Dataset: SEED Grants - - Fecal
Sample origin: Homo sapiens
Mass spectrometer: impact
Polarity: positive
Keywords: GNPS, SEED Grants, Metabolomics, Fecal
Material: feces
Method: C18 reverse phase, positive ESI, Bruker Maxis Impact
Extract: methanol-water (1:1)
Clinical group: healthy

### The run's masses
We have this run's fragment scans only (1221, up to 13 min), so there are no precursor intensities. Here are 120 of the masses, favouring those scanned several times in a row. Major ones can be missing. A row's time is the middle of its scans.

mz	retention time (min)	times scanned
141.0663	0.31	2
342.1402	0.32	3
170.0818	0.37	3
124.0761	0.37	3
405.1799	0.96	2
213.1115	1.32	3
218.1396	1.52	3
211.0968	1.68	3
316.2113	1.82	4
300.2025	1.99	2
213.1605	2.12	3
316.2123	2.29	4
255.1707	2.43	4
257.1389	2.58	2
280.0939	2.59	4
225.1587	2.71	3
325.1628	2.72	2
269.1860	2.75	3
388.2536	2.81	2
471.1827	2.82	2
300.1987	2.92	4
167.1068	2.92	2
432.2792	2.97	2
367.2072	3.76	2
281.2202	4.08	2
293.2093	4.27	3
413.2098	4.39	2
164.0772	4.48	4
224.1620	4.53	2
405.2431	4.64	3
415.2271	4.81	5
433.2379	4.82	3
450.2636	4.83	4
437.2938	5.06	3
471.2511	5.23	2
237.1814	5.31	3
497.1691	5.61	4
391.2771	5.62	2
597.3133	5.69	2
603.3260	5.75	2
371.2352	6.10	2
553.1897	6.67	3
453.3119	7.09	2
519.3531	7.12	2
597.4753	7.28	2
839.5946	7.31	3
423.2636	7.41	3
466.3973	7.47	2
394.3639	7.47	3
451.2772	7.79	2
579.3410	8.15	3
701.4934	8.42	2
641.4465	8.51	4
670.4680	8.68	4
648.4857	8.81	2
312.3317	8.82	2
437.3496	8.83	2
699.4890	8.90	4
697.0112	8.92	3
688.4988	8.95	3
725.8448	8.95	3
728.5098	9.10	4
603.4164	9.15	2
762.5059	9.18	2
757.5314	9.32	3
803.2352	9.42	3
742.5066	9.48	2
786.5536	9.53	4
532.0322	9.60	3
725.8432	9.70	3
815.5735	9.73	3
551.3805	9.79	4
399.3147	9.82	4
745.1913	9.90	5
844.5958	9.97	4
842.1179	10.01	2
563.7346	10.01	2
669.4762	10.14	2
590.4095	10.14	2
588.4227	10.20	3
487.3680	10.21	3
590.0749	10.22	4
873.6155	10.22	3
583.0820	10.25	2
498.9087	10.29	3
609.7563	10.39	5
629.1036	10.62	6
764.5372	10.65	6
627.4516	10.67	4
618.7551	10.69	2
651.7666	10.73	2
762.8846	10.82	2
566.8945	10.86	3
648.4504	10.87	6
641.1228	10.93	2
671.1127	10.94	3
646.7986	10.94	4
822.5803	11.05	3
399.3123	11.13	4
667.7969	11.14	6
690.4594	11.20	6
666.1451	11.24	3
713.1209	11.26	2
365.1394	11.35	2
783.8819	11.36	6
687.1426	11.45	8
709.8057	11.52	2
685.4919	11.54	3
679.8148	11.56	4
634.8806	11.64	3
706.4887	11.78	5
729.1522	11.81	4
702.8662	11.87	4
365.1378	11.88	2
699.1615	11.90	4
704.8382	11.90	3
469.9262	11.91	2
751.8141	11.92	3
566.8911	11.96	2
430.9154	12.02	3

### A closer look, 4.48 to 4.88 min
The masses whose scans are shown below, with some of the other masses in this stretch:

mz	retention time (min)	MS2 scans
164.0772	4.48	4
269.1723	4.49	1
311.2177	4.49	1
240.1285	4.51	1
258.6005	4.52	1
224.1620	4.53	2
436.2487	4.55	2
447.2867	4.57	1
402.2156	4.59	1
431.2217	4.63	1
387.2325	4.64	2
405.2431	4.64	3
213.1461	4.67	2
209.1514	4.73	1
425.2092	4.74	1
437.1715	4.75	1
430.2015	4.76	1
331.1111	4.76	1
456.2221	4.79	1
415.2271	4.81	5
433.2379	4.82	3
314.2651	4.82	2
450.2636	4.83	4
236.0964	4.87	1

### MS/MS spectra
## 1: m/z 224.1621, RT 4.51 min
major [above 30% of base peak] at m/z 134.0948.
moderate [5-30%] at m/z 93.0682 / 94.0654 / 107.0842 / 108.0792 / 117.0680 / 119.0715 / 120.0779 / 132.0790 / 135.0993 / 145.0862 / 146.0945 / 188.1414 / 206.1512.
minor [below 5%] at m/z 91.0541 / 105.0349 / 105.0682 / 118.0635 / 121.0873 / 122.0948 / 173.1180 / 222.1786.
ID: Tentative composition C13H22NO2+. A better scan would help confirm this.
Peaks: m/z 134.0948 C9H12N+ loss of C4H10O2; m/z 122.0948 C8H12N+; m/z 118.0635 C8H8N+; m/z 108.0792 C7H10N+; m/z 107.0842 C8H11+; m/z 94.0654 C6H8N+; m/z 93.0682 C7H9+; m/z 91.0541 C7H7+

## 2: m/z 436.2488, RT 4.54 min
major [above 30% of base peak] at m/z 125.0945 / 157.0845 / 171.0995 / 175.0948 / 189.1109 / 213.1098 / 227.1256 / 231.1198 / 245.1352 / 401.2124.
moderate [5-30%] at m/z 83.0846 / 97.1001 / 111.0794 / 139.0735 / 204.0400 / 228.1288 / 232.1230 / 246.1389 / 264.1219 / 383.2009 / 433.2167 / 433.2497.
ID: Tentative composition C20H38NO9+.
Peaks: m/z 231.1198 C18H15+; m/z 227.1256 C12H19O4+; m/z 189.1109 C9H17O4+; m/z 175.0948 C8H15O4+; m/z 157.0845 C8H13O3+; m/z 125.0945 C8H13O+; m/z 111.0794 C7H11O+; m/z 97.1001 C7H13+; m/z 83.0846 C6H11+

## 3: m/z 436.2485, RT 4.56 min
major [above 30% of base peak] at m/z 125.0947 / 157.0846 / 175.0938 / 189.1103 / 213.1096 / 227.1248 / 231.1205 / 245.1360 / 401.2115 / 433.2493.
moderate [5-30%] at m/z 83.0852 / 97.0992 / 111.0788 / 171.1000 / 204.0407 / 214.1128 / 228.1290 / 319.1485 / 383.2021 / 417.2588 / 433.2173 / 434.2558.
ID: Mass differences fit H2O + NH3 to 401.2115. Fragments with one fitting formula: 83.0852 C6H11+.

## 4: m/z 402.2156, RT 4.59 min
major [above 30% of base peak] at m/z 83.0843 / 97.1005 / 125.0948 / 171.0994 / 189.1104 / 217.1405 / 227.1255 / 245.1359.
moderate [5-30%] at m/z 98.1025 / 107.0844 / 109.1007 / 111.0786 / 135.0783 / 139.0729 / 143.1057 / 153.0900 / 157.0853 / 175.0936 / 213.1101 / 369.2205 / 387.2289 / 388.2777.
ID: Tentative formulas, best first: C22H29FN3O3+, score 0.83. The first would be C22H28FN3O3 as [M+H]+. Under C22H29FN3O3+: assigned product ions: 369.2205 C22H29N2O3+, 227.1255 C16H16F+, 217.1405 C15H18F+, 213.1101 C15H14F+, 175.0936 C12H12F+, 157.0853 C8H13O3+, 135.0783 C4H11N2O3+, 109.1007 C8H13+, 107.0844 C8H11+, 97.1005 C7H13+, 83.0843 C6H11+.

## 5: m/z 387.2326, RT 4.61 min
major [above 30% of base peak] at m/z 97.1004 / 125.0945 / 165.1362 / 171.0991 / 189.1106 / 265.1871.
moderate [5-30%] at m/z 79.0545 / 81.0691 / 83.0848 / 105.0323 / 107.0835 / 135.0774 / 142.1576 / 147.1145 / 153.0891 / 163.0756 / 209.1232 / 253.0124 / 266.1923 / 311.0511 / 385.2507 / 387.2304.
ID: Fragments with one fitting formula: 142.1576 C9H20N+, 97.1004 C7H13+, 83.0848 C6H11+.

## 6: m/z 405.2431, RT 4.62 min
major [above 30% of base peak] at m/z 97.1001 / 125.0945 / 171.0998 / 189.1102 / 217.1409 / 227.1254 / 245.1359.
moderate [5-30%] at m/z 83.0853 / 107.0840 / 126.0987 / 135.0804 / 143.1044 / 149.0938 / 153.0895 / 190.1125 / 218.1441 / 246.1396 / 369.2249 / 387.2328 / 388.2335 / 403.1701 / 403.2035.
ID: Mass differences fit H2O to 387.2328, 2 H2O to 369.2249. Fragments with one fitting formula: 97.1001 C7H13+, 83.0853 C6H11+.

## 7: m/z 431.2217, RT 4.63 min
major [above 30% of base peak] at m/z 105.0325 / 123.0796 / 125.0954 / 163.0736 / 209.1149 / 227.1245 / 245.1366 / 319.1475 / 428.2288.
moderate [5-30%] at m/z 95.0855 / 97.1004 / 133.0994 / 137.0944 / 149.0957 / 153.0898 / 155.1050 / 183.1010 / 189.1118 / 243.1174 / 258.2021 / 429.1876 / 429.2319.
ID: Fragments with one fitting formula: 97.1004 C7H13+.

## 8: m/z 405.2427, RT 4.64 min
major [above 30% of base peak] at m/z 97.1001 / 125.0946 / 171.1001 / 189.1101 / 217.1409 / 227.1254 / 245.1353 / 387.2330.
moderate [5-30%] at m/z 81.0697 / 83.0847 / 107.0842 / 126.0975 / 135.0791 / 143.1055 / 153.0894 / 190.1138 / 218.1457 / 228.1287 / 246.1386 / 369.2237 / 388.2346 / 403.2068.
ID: Mass differences fit H2O to 387.2330, 2 H2O to 369.2237. Fragments with one fitting formula: 97.1001 C7H13+, 83.0847 C6H11+.

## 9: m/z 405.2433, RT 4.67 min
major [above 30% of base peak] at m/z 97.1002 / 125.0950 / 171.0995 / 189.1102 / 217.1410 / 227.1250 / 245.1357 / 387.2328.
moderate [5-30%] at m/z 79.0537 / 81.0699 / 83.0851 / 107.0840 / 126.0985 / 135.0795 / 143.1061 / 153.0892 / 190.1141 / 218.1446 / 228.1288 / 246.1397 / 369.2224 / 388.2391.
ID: Mass differences fit H2O to 387.2328, 2 H2O to 369.2224. Fragments with one fitting formula: 97.1002 C7H13+, 83.0851 C6H11+.

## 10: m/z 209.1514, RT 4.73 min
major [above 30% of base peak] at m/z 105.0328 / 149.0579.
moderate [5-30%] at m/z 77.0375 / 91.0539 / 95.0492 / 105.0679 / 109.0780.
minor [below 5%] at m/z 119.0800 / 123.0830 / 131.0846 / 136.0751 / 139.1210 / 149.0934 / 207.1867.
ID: Ion formula C13H21O2+; adduct and structure open.
Peaks: m/z 105.0328 C7H5O+; m/z 95.0492 C6H7O+; m/z 91.0539 C7H7+; m/z 77.0375 C6H5+

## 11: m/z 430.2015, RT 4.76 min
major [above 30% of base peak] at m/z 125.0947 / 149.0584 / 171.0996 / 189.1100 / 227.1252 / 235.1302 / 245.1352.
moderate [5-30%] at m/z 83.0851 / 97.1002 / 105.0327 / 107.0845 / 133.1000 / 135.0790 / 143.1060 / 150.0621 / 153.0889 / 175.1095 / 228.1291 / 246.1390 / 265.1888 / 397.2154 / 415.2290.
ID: Mass differences fit C8H13NO5 to 227.1252. Fragments with one fitting formula: 97.1002 C7H13+, 83.0851 C6H11+.

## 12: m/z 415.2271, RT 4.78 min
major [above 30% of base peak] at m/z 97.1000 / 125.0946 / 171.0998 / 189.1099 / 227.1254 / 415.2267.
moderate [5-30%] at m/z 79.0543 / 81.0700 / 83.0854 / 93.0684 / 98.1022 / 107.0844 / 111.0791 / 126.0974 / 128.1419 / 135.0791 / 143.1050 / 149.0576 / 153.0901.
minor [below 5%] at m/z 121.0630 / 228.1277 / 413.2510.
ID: Fragments with one fitting formula: 128.1419 C8H18N+, 97.1000 C7H13+, 83.0854 C6H11+.

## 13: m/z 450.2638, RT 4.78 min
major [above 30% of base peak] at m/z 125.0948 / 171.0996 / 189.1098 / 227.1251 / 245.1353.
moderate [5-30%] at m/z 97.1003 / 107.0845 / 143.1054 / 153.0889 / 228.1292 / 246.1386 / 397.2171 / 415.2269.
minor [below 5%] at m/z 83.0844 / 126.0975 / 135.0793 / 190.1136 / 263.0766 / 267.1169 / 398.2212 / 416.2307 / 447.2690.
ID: Mass differences fit H2O + NH3 to 415.2269. Fragments with one fitting formula: 97.1003 C7H13+.

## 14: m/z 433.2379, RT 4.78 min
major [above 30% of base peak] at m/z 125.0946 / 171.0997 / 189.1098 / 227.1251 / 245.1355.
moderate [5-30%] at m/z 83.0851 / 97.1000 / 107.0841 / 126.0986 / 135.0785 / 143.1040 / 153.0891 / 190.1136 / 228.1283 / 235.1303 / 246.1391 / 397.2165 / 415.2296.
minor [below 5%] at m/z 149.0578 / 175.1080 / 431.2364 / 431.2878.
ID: Mass differences fit H2O to 415.2296, 2 H2O to 397.2165. Fragments with one fitting formula: 97.1000 C7H13+, 83.0851 C6H11+.

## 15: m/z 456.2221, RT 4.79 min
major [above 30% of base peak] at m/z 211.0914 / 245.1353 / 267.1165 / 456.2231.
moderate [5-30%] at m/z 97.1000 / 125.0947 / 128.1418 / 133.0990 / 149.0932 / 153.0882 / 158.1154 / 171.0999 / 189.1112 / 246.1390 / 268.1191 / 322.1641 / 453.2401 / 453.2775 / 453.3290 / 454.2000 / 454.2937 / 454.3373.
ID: Fragments with one fitting formula: 128.1418 C8H18N+, 97.1000 C7H13+.

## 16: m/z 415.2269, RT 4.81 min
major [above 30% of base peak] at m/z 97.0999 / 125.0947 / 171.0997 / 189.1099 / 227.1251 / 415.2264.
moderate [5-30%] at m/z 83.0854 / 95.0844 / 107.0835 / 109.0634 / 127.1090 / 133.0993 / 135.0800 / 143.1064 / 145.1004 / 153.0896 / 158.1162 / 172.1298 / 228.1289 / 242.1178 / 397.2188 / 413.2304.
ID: Mass differences fit H2O to 397.2188. Fragments with one fitting formula: 97.0999 C7H13+, 83.0854 C6H11+.

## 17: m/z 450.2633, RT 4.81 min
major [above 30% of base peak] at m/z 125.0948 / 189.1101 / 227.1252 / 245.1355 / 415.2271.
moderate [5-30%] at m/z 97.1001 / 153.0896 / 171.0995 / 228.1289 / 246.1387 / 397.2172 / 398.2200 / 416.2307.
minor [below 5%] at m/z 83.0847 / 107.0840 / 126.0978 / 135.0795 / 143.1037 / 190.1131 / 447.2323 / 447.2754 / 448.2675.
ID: Mass differences fit H2O + NH3 to 415.2271. Fragments with one fitting formula: 97.1001 C7H13+.

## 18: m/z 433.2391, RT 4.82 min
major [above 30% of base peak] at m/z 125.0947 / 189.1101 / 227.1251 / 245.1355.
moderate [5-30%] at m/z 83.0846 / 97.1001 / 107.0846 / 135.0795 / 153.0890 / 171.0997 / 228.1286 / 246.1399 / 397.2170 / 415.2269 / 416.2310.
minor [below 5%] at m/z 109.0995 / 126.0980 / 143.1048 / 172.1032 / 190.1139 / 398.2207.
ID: Tentative composition C21H37O9+. A better scan would help confirm this. Much of the strong signal is not assigned to this ion.

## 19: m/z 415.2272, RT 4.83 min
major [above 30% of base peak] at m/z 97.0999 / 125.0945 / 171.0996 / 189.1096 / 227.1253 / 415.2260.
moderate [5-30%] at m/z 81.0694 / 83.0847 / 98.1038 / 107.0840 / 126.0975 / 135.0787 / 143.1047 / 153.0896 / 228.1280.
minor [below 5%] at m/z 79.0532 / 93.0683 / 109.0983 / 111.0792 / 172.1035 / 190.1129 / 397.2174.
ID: Fragments with one fitting formula: 97.0999 C7H13+, 83.0847 C6H11+.

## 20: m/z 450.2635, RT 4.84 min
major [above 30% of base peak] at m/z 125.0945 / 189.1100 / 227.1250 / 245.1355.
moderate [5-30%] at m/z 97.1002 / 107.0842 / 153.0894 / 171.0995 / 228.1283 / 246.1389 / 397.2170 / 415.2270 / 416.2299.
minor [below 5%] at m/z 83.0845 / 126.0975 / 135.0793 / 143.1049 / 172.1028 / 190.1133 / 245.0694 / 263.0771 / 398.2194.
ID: Mass differences fit H2O + NH3 to 415.2270. Fragments with one fitting formula: 97.1002 C7H13+.

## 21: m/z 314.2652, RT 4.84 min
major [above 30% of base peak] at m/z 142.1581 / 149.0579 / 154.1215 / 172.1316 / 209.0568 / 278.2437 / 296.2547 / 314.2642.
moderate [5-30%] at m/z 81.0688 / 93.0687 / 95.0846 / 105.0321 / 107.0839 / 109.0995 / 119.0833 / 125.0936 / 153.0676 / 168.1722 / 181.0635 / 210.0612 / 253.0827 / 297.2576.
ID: Mass differences fit H2O to 296.2547, 2 H2O to 278.2437. Fragments with one fitting formula: 142.1581 C9H20N+.

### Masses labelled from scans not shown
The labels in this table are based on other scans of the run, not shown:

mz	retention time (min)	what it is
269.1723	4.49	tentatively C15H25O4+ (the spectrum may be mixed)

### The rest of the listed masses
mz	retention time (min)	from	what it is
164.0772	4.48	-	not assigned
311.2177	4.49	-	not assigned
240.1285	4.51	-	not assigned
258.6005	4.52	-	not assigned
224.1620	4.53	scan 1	tentatively C13H22NO2+
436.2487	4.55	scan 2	tentatively C20H38NO9+
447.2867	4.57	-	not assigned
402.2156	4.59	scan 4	not assigned
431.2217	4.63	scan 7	not assigned
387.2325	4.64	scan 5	not assigned
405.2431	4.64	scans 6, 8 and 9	not assigned
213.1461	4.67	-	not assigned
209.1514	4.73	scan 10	C13H21O2+
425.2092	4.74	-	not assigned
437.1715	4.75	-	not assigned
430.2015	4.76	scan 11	not assigned
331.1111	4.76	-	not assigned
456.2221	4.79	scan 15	not assigned
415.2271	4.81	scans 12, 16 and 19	not assigned
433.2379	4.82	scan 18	tentatively C21H37O9+ (the spectrum may be mixed)
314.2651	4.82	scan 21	not assigned
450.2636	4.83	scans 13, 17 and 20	not assigned
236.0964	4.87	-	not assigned